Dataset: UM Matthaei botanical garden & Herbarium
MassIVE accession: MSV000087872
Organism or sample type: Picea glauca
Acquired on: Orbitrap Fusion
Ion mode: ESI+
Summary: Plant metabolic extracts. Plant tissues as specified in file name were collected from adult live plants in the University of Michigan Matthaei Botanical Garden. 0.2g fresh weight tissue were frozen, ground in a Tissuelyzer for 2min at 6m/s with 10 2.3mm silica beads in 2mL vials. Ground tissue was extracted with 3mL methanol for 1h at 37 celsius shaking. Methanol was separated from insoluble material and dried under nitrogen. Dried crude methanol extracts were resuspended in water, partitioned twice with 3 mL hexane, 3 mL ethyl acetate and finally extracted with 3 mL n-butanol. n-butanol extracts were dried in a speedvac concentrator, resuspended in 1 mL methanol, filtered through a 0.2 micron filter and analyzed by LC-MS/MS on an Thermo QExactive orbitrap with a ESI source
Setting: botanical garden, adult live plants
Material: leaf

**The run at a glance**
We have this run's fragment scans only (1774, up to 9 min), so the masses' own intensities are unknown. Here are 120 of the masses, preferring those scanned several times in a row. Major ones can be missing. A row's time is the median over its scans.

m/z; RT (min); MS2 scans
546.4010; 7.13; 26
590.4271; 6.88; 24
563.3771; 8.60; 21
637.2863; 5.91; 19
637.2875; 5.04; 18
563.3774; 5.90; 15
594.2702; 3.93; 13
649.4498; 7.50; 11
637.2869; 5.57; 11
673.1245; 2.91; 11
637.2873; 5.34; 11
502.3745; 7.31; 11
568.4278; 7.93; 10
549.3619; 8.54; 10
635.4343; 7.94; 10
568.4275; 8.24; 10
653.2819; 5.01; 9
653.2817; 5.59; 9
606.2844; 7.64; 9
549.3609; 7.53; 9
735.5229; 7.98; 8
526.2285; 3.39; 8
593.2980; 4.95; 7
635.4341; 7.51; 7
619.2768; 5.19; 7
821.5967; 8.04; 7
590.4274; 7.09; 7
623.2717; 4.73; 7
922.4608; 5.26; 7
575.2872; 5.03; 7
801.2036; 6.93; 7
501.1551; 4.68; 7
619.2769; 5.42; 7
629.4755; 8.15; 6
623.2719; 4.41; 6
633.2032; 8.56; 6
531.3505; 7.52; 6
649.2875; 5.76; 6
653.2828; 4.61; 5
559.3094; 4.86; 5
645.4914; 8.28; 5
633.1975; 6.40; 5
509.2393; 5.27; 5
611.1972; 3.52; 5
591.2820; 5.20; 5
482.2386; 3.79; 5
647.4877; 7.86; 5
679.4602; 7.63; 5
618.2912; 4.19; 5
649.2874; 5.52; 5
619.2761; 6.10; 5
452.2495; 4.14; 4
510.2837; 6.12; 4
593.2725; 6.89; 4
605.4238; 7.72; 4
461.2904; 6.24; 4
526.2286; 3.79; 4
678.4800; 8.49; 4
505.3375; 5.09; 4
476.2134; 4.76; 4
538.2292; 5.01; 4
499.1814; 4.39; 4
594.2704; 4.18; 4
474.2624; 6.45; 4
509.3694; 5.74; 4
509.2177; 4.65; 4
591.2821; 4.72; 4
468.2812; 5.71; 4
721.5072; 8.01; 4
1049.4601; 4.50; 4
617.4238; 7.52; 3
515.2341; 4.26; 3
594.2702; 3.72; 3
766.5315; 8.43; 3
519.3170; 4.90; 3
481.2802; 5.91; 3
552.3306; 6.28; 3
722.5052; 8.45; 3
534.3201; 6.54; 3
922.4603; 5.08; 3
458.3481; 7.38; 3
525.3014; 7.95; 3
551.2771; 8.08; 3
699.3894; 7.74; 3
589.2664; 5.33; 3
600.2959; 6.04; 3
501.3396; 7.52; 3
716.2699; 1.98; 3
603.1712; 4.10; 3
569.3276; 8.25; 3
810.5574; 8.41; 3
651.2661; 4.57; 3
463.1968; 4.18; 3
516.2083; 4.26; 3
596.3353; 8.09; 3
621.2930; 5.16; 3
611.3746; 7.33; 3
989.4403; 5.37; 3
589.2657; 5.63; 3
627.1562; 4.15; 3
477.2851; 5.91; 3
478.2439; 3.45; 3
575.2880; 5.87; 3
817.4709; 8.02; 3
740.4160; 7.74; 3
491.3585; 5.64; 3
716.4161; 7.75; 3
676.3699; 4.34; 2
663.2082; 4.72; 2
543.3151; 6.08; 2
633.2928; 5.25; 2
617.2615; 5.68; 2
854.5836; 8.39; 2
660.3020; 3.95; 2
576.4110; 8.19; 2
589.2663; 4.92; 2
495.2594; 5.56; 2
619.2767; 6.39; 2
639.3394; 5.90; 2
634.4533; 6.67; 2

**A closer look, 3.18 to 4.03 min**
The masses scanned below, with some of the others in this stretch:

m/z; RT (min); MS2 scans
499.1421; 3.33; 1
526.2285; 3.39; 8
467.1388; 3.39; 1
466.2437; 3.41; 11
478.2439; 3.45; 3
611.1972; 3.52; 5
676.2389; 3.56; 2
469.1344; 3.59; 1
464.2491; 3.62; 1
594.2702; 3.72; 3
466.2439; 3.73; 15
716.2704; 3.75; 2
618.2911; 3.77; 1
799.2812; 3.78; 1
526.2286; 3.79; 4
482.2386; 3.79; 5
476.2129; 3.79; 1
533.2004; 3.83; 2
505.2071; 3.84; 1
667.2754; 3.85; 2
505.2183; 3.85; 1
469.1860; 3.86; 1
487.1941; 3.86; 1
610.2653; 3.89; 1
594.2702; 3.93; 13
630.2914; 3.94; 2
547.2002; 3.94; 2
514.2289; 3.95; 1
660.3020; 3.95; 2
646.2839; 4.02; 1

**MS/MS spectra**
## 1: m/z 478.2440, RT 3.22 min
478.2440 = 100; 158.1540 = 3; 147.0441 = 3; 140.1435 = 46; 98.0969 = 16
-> Precursor ion composition C25H36NO8+; no structure assigned.
Fragment ions: 98.0969 C6H12N+; 140.1435 C9H18N+; 147.0441 C9H7O2+; 158.1540 C9H20NO+; 478.2440 C25H36NO8+ (precursor)

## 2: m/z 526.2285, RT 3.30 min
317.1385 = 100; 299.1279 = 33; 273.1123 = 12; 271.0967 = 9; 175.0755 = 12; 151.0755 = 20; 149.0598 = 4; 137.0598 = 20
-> [M+NH4]+ of C25H32O11; a weak lead is 4,7'-Epoxy-3'-methoxy-4',5,9,9'-lignanetetrol 9'-glucoside, COc1cc(C2Oc3c(O)cc(CCCO)cc3C2COC2OC(CO)C(O)C(O)C2O)ccc1O or something close to it. (p = 0.52). Class: 2-arylbenzofuran flavonoids.
Candidates for C25H32O11 [M+NH4]+, with the chance of each: 4,7'-Epoxy-3'-methoxy-4',5,9,9'-lignanetetrol 9'-glucoside, COc1cc(C2Oc3c(O)cc(CCCO)cc3C2COC2OC(CO)C(O)C(O)C2O)ccc1O: 0.28; Massonianoside D, COc1cc(C2Oc3c(O)cc(CCCO)cc3C2CO)ccc1OC1OC(CO)C(O)C(O)C1O: 0.04; not listed: 0.68
Fragment ions: 137.0598 C8H9O2+; 151.0755 C9H11O2+; 175.0755 C11H11O2+; 271.0967 C16H15O4+; 273.1123 C16H17O4+; 299.1279 C18H19O4+; 317.1385 C18H21O5+

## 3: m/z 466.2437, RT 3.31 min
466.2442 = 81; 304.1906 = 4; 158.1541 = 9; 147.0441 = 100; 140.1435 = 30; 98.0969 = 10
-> C24H36NO8+; most likely C24H35NO8 as [M+H]+. No structure assigned. (p = 0.76). Class: Organooxygen compounds.
Candidates for C24H35NO8 [M+H]+, with the chance of each: CC(CC1CCCCN1C)OC(=O)C=Cc1ccc(OC2OC(CO)C(O)C(O)C2O)cc1 (in silico): 0.14; not listed: 0.86
Fragment ions: 98.0969 C6H12N+; 140.1435 C9H18N+; 147.0441 C9H7O2+; 158.1541 C9H20NO+; 466.2442 C24H36NO8+ (precursor)

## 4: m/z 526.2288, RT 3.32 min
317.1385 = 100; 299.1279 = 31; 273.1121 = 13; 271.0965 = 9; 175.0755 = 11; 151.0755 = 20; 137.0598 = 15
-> [M+NH4]+ of C25H32O11; a weak lead is 4,7'-Epoxy-3'-methoxy-4',5,9,9'-lignanetetrol 9'-glucoside, COc1cc(C2Oc3c(O)cc(CCCO)cc3C2COC2OC(CO)C(O)C(O)C2O)ccc1O or something close to it. (p = 0.52). Class: 2-arylbenzofuran flavonoids.
Candidates for C25H32O11 [M+NH4]+, with the chance of each: 4,7'-Epoxy-3'-methoxy-4',5,9,9'-lignanetetrol 9'-glucoside, COc1cc(C2Oc3c(O)cc(CCCO)cc3C2COC2OC(CO)C(O)C(O)C2O)ccc1O: 0.28; Massonianoside D, COc1cc(C2Oc3c(O)cc(CCCO)cc3C2CO)ccc1OC1OC(CO)C(O)C(O)C1O: 0.04; not listed: 0.68
Fragment ions: 137.0598 C8H9O2+; 151.0755 C9H11O2+; 175.0755 C11H11O2+; 271.0965 C16H15O4+; 273.1121 C16H17O4+; 299.1279 C18H19O4+; 317.1385 C18H21O5+

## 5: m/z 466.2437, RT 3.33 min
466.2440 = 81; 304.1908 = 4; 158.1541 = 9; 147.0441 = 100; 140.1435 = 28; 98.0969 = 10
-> C24H36NO8+; most likely C24H35NO8 as [M+H]+. No structure assigned. (p = 0.76). Class: Organooxygen compounds.
Candidates for C24H35NO8 [M+H]+, with the chance of each: CC(CC1CCCCN1C)OC(=O)C=Cc1ccc(OC2OC(CO)C(O)C(O)C2O)cc1 (in silico): 0.14; not listed: 0.86
Fragment ions: 98.0969 C6H12N+; 140.1435 C9H18N+; 147.0441 C9H7O2+; 158.1541 C9H20NO+; 466.2440 C24H36NO8+ (precursor)

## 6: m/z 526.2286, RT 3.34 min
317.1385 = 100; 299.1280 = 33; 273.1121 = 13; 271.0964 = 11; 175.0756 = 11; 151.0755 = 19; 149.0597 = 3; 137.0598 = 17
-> [M+NH4]+ of C25H32O11; a weak lead is 4,7'-Epoxy-3'-methoxy-4',5,9,9'-lignanetetrol 9'-glucoside, COc1cc(C2Oc3c(O)cc(CCCO)cc3C2COC2OC(CO)C(O)C(O)C2O)ccc1O or something close to it. (p = 0.52). Class: 2-arylbenzofuran flavonoids.
Candidates for C25H32O11 [M+NH4]+, with the chance of each: 4,7'-Epoxy-3'-methoxy-4',5,9,9'-lignanetetrol 9'-glucoside, COc1cc(C2Oc3c(O)cc(CCCO)cc3C2COC2OC(CO)C(O)C(O)C2O)ccc1O: 0.28; Massonianoside D, COc1cc(C2Oc3c(O)cc(CCCO)cc3C2CO)ccc1OC1OC(CO)C(O)C(O)C1O: 0.04; not listed: 0.68
Fragment ions: 137.0598 C8H9O2+; 151.0755 C9H11O2+; 175.0756 C11H11O2+; 271.0964 C16H15O4+; 273.1121 C16H17O4+; 299.1280 C18H19O4+; 317.1385 C18H21O5+

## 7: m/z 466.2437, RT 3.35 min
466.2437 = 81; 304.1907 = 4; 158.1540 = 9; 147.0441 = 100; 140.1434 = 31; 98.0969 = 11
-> C24H36NO8+; most likely C24H35NO8 as [M+H]+. No structure assigned. (p = 0.76). Class: Organooxygen compounds.
Candidates for C24H35NO8 [M+H]+, with the chance of each: CC(CC1CCCCN1C)OC(=O)C=Cc1ccc(OC2OC(CO)C(O)C(O)C2O)cc1 (in silico): 0.14; not listed: 0.86
Fragment ions: 98.0969 C6H12N+; 140.1434 C9H18N+; 147.0441 C9H7O2+; 158.1540 C9H20NO+; 304.1907 C18H26NO3+ (C6H10O5 lost); 466.2437 C24H36NO8+ (precursor)

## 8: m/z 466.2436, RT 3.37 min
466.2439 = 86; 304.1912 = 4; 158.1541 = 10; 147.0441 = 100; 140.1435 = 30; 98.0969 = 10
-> C24H36NO8+; most likely C24H35NO8 as [M+H]+. No structure assigned. (p = 0.76). Class: Organooxygen compounds.
Candidates for C24H35NO8 [M+H]+, with the chance of each: CC(CC1CCCCN1C)OC(=O)C=Cc1ccc(OC2OC(CO)C(O)C(O)C2O)cc1 (in silico): 0.14; not listed: 0.86
Fragment ions: 98.0969 C6H12N+; 140.1435 C9H18N+; 147.0441 C9H7O2+; 158.1541 C9H20NO+; 466.2439 C24H36NO8+ (precursor)

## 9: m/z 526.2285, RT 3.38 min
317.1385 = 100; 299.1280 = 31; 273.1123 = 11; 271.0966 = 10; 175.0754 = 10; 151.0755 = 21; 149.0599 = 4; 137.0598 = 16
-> [M+NH4]+ of C25H32O11; a weak lead is 4,7'-Epoxy-3'-methoxy-4',5,9,9'-lignanetetrol 9'-glucoside, COc1cc(C2Oc3c(O)cc(CCCO)cc3C2COC2OC(CO)C(O)C(O)C2O)ccc1O or something close to it. (p = 0.52).
Candidates for C25H32O11 [M+NH4]+, with the chance of each: 4,7'-Epoxy-3'-methoxy-4',5,9,9'-lignanetetrol 9'-glucoside, COc1cc(C2Oc3c(O)cc(CCCO)cc3C2COC2OC(CO)C(O)C(O)C2O)ccc1O: 0.28; Massonianoside D, COc1cc(C2Oc3c(O)cc(CCCO)cc3C2CO)ccc1OC1OC(CO)C(O)C(O)C1O: 0.04; not listed: 0.68
Fragment ions: 137.0598 C8H9O2+; 151.0755 C9H11O2+; 175.0754 C11H11O2+; 271.0966 C16H15O4+; 273.1123 C16H17O4+; 299.1280 C18H19O4+; 317.1385 C18H21O5+

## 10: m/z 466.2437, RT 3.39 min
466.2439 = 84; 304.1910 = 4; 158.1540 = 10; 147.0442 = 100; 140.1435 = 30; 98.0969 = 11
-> C24H36NO8+; most likely C24H35NO8 as [M+H]+. No structure assigned. (p = 0.76). Class: Organooxygen compounds.
Candidates for C24H35NO8 [M+H]+, with the chance of each: CC(CC1CCCCN1C)OC(=O)C=Cc1ccc(OC2OC(CO)C(O)C(O)C2O)cc1 (in silico): 0.14; not listed: 0.86
Fragment ions: 98.0969 C6H12N+; 140.1435 C9H18N+; 147.0442 C9H7O2+; 158.1540 C9H20NO+; 466.2439 C24H36NO8+ (precursor)

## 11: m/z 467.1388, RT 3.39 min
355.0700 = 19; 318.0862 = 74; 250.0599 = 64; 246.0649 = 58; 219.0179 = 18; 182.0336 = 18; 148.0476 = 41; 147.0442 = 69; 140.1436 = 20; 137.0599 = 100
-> Fragments with one fitting formula: 140.1436 C9H18N+.

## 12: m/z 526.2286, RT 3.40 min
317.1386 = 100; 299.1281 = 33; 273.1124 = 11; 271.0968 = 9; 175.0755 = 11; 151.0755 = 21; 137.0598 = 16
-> [M+NH4]+ of C25H32O11; a weak lead is 4,7'-Epoxy-3'-methoxy-4',5,9,9'-lignanetetrol 9'-glucoside, COc1cc(C2Oc3c(O)cc(CCCO)cc3C2COC2OC(CO)C(O)C(O)C2O)ccc1O or something close to it. (p = 0.52).
Candidates for C25H32O11 [M+NH4]+, with the chance of each: 4,7'-Epoxy-3'-methoxy-4',5,9,9'-lignanetetrol 9'-glucoside, COc1cc(C2Oc3c(O)cc(CCCO)cc3C2COC2OC(CO)C(O)C(O)C2O)ccc1O: 0.28; Massonianoside D, COc1cc(C2Oc3c(O)cc(CCCO)cc3C2CO)ccc1OC1OC(CO)C(O)C(O)C1O: 0.04; not listed: 0.68
Fragment ions: 137.0598 C8H9O2+; 151.0755 C9H11O2+; 175.0755 C11H11O2+; 271.0968 C16H15O4+; 273.1124 C16H17O4+; 299.1281 C18H19O4+; 317.1386 C18H21O5+

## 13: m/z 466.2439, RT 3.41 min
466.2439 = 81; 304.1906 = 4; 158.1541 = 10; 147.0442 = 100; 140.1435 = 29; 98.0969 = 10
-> C24H36NO8+; most likely C24H35NO8 as [M+H]+. No structure assigned. (p = 0.76). Class: Organooxygen compounds.
Candidates for C24H35NO8 [M+H]+, with the chance of each: CC(CC1CCCCN1C)OC(=O)C=Cc1ccc(OC2OC(CO)C(O)C(O)C2O)cc1 (in silico): 0.14; not listed: 0.86
Fragment ions: 98.0969 C6H12N+; 140.1435 C9H18N+; 147.0442 C9H7O2+; 158.1541 C9H20NO+; 466.2439 C24H36NO8+ (precursor)

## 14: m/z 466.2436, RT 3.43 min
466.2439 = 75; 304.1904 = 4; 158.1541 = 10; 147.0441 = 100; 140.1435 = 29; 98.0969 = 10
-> C24H36NO8+; most likely C24H35NO8 as [M+H]+. No structure assigned. (p = 0.76).
Candidates for C24H35NO8 [M+H]+, with the chance of each: CC(CC1CCCCN1C)OC(=O)C=Cc1ccc(OC2OC(CO)C(O)C(O)C2O)cc1 (in silico): 0.14; not listed: 0.86
Fragment ions: 98.0969 C6H12N+; 140.1435 C9H18N+; 147.0441 C9H7O2+; 158.1541 C9H20NO+; 466.2439 C24H36NO8+ (precursor)

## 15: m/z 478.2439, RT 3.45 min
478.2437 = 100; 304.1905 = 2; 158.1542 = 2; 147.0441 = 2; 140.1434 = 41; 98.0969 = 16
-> Candidate ion formulas, none certain: C25H36NO8+ 0.85. Assuming C25H36NO8+: fragment formulas: 304.1905 C18H26NO3+, 147.0441 C9H7O2+.

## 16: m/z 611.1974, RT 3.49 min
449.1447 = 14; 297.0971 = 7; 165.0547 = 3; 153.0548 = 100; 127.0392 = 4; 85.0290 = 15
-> C28H35O15+; most likely C28H34O15 as [M+H]+. No structure assigned. (p = 0.76).
Fragment ions: 85.0290 C4H5O2+; 127.0392 C6H7O3+; 153.0548 C8H9O3+; 297.0971 C14H17O7+; 449.1447 C22H25O10+ (C6H10O5 lost)

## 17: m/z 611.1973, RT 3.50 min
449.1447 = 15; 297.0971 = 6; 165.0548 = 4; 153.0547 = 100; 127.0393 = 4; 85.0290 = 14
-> C28H35O15+; most likely C28H34O15 as [M+H]+. No structure assigned. (p = 0.76).
Fragment ions: 85.0290 C4H5O2+; 127.0393 C6H7O3+; 153.0547 C8H9O3+; 297.0971 C14H17O7+; 449.1447 C22H25O10+ (C6H10O5 lost)

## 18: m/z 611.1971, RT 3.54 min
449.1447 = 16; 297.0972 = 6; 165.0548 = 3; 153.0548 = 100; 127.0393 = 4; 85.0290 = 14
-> C28H35O15+; most likely C28H34O15 as [M+H]+. No structure assigned. (p = 0.76).
Fragment ions: 85.0290 C4H5O2+; 127.0393 C6H7O3+; 153.0548 C8H9O3+; 297.0972 C14H17O7+; 449.1447 C22H25O10+ (C6H10O5 lost)

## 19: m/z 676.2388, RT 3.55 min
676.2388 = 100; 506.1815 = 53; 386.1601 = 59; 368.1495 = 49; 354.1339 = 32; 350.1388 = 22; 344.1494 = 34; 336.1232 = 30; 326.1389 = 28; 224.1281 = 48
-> C36H38NO12+; most likely C36H37NO12 as [M+H]+. No structure assigned. (p = 0.89).
Fragment ions: 224.1281 C12H18NO3+; 326.1389 C19H20NO4+; 336.1232 C20H18NO4+; 344.1494 C19H22NO5+; 350.1388 C21H20NO4+; 354.1339 C20H20NO5+; 368.1495 C21H22NO5+; 386.1601 C21H24NO6+; 506.1815 C28H28NO8+ (C8H10O4 lost); 676.2388 C36H38NO12+ (precursor)

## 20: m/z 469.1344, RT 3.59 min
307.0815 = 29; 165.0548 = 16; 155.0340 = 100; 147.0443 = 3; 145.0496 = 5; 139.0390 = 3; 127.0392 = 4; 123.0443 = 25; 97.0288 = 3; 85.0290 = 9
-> C21H25O12+; most likely C21H24O12 as [M+H]+. No structure assigned. (p = 1.00). Class: Flavonoids.
Candidates for C21H24O12 [M+H]+, with the chance of each: OCC1OC(Oc2c(O)cc(O)c3c2OC(c2ccc(O)c(O)c2)C(O)C3)C(O)C(O)C1O: 0.13; not listed: 0.87
Fragment ions: 85.0290 C4H5O2+; 123.0443 C7H7O2+; 127.0392 C6H7O3+; 145.0496 C6H9O4+; 155.0340 C7H7O4+; 165.0548 C9H9O3+; 307.0815 C15H15O7+ (C6H10O5 lost)

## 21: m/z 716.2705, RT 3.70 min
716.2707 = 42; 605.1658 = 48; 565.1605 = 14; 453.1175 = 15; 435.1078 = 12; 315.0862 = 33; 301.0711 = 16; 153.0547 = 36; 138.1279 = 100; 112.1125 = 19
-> Candidate ion formulas, none certain: C39H42NO12+ 0.50. Fragments with one fitting formula: 153.0547 C8H9O3+, 138.1279 C9H16N+, 112.1125 C7H14N+.

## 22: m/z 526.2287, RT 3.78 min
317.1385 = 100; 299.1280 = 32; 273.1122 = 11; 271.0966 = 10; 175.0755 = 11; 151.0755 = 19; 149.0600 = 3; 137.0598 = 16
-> [M+NH4]+ of C25H32O11; a weak lead is 4,7'-Epoxy-3'-methoxy-4',5,9,9'-lignanetetrol 9'-glucoside, COc1cc(C2Oc3c(O)cc(CCCO)cc3C2COC2OC(CO)C(O)C(O)C2O)ccc1O or something close to it. (p = 0.52).
Candidates for C25H32O11 [M+NH4]+, with the chance of each: 4,7'-Epoxy-3'-methoxy-4',5,9,9'-lignanetetrol 9'-glucoside, COc1cc(C2Oc3c(O)cc(CCCO)cc3C2COC2OC(CO)C(O)C(O)C2O)ccc1O: 0.28; Massonianoside D, COc1cc(C2Oc3c(O)cc(CCCO)cc3C2CO)ccc1OC1OC(CO)C(O)C(O)C1O: 0.04; not listed: 0.68
Fragment ions: 137.0598 C8H9O2+; 151.0755 C9H11O2+; 175.0755 C11H11O2+; 271.0966 C16H15O4+; 273.1122 C16H17O4+; 299.1280 C18H19O4+; 317.1385 C18H21O5+

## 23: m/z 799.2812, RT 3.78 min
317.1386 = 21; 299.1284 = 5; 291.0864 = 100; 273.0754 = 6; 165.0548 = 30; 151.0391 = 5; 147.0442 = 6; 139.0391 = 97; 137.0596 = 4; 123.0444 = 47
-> Fragments with one fitting formula: 139.0391 C7H7O3+, 123.0444 C7H7O2+.

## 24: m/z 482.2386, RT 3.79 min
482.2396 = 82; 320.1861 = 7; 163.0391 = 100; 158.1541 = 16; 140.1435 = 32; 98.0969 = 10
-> Candidate ion formulas, none certain: C24H36NO9+ 0.88; C25H40NO4S2+ 0.08. Assuming C24H36NO9+: fragment formulas: 320.1861 C18H26NO4+, 163.0391 C9H7O3+, 158.1541 C9H20NO+.

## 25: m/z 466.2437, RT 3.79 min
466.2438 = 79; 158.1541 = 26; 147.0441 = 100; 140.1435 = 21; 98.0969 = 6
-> Tentative composition C24H36NO8+. (p = 0.89). Class: Organooxygen compounds.
Fragment ions: 98.0969 C6H12N+; 140.1435 C9H18N+; 147.0441 C9H7O2+; 158.1541 C9H20NO+; 466.2438 C24H36NO8+ (precursor)

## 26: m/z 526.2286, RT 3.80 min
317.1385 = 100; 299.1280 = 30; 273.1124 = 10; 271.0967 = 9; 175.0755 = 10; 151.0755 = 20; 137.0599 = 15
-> [M+NH4]+ of C25H32O11; a weak lead is 4,7'-Epoxy-3'-methoxy-4',5,9,9'-lignanetetrol 9'-glucoside, COc1cc(C2Oc3c(O)cc(CCCO)cc3C2COC2OC(CO)C(O)C(O)C2O)ccc1O or something close to it. (p = 0.52). Class: 2-arylbenzofuran flavonoids.
Candidates for C25H32O11 [M+NH4]+, with the chance of each: 4,7'-Epoxy-3'-methoxy-4',5,9,9'-lignanetetrol 9'-glucoside, COc1cc(C2Oc3c(O)cc(CCCO)cc3C2COC2OC(CO)C(O)C(O)C2O)ccc1O: 0.28; Massonianoside D, COc1cc(C2Oc3c(O)cc(CCCO)cc3C2CO)ccc1OC1OC(CO)C(O)C(O)C1O: 0.04; not listed: 0.68
Fragment ions: 137.0599 C8H9O2+; 151.0755 C9H11O2+; 175.0755 C11H11O2+; 271.0967 C16H15O4+; 273.1124 C16H17O4+; 299.1280 C18H19O4+; 317.1385 C18H21O5+

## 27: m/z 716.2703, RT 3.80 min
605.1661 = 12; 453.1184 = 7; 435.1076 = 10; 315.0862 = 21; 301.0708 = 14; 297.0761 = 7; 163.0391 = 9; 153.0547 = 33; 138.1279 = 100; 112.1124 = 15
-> Candidate ion formulas, none certain: C39H42NO12+ 0.48. Fragments with one fitting formula: 153.0547 C8H9O3+, 138.1279 C9H16N+, 112.1124 C7H14N+.

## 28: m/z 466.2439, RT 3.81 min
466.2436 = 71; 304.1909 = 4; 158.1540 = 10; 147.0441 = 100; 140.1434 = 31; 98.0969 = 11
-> C24H36NO8+; most likely C24H35NO8 as [M+H]+. No structure assigned. (p = 0.76). Class: Organooxygen compounds.
Candidates for C24H35NO8 [M+H]+, with the chance of each: CC(CC1CCCCN1C)OC(=O)C=Cc1ccc(OC2OC(CO)C(O)C(O)C2O)cc1 (in silico): 0.14; not listed: 0.86
Fragment ions: 98.0969 C6H12N+; 140.1434 C9H18N+; 147.0441 C9H7O2+; 158.1540 C9H20NO+; 466.2436 C24H36NO8+ (precursor)

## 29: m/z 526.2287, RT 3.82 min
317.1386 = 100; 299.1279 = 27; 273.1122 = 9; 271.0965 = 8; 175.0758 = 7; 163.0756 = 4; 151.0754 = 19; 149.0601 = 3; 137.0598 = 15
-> [M+NH4]+ of C25H32O11; a weak lead is 4,7'-Epoxy-3'-methoxy-4',5,9,9'-lignanetetrol 9'-glucoside, COc1cc(C2Oc3c(O)cc(CCCO)cc3C2COC2OC(CO)C(O)C(O)C2O)ccc1O or something close to it. (p = 0.52). Class: 2-arylbenzofuran flavonoids.
Candidates for C25H32O11 [M+NH4]+, with the chance of each: 4,7'-Epoxy-3'-methoxy-4',5,9,9'-lignanetetrol 9'-glucoside, COc1cc(C2Oc3c(O)cc(CCCO)cc3C2COC2OC(CO)C(O)C(O)C2O)ccc1O: 0.28; Massonianoside D, COc1cc(C2Oc3c(O)cc(CCCO)cc3C2CO)ccc1OC1OC(CO)C(O)C(O)C1O: 0.04; not listed: 0.68
Fragment ions: 137.0598 C8H9O2+; 151.0754 C9H11O2+; 175.0758 C11H11O2+; 271.0965 C16H15O4+; 273.1122 C16H17O4+; 299.1279 C18H19O4+; 317.1386 C18H21O5+

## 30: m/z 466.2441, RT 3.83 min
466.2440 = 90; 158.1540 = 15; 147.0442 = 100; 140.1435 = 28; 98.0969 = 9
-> Tentative composition C24H36NO8+. (p = 0.89).
Fragment ions: 98.0969 C6H12N+; 140.1435 C9H18N+; 147.0442 C9H7O2+; 158.1540 C9H20NO+; 466.2440 C24H36NO8+ (precursor)

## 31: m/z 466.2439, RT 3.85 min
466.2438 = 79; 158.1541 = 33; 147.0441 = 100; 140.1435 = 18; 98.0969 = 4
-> Tentative composition C24H36NO8+. (p = 0.89). Class: Organooxygen compounds.
Fragment ions: 98.0969 C6H12N+; 140.1435 C9H18N+; 147.0441 C9H7O2+; 158.1541 C9H20NO+; 466.2438 C24H36NO8+ (precursor)

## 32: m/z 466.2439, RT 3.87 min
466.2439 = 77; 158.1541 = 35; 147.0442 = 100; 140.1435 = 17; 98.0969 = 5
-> Tentative composition C24H36NO8+. (p = 0.89).
Fragment ions: 98.0969 C6H12N+; 140.1435 C9H18N+; 147.0442 C9H7O2+; 158.1541 C9H20NO+; 466.2439 C24H36NO8+ (precursor)

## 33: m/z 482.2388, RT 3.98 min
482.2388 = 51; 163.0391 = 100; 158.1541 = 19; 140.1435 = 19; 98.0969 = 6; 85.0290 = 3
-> Candidate ion formulas, none certain: C24H36NO9+ 0.85; C25H40NO4S2+ 0.11. Assuming C24H36NO9+: assigned ions: 163.0391 C9H7O3+, 158.1541 C9H20NO+.

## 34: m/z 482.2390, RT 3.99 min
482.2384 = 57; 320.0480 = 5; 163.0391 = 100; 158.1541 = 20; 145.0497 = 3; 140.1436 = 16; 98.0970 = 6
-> Candidate ion formulas, none certain: C24H36NO9+ 0.78; C25H40NO4S2+ 0.10. Assuming C24H36NO9+: assigned ions: 163.0391 C9H7O3+, 158.1541 C9H20NO+.

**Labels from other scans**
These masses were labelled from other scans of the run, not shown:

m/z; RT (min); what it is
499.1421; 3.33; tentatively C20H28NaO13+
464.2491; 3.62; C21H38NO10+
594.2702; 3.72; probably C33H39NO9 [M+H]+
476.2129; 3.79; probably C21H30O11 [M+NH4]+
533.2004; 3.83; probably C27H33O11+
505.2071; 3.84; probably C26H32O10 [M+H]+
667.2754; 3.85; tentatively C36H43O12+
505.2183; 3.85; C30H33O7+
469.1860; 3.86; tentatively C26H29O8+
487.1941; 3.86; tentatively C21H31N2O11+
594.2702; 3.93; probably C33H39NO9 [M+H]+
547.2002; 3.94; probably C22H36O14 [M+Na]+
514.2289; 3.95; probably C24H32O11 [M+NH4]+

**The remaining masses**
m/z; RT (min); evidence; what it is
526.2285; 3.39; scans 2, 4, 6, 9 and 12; tentatively 4,7'-Epoxy-3'-methoxy-4',5,9,9'-lignanetetrol 9'-glucoside or an isomer, C25H32O11 [M+NH4]+
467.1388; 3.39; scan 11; not assigned
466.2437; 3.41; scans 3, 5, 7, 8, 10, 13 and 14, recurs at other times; probably C24H35NO8 [M+H]+ (perhaps background, or a peak's tail)
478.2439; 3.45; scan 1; C25H36NO8+
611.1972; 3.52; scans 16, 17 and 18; probably C28H34O15 [M+H]+
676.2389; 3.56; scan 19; probably C36H37NO12 [M+H]+
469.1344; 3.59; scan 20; probably C21H24O12 [M+H]+
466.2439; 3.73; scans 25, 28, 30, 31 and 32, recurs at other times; probably C24H35NO8 [M+H]+ (perhaps background, or a peak's tail)
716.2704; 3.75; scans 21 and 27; not assigned
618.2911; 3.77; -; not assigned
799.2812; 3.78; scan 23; not assigned
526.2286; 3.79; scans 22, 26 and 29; tentatively 4,7'-Epoxy-3'-methoxy-4',5,9,9'-lignanetetrol 9'-glucoside or an isomer, C25H32O11 [M+NH4]+
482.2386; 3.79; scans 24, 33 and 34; not assigned
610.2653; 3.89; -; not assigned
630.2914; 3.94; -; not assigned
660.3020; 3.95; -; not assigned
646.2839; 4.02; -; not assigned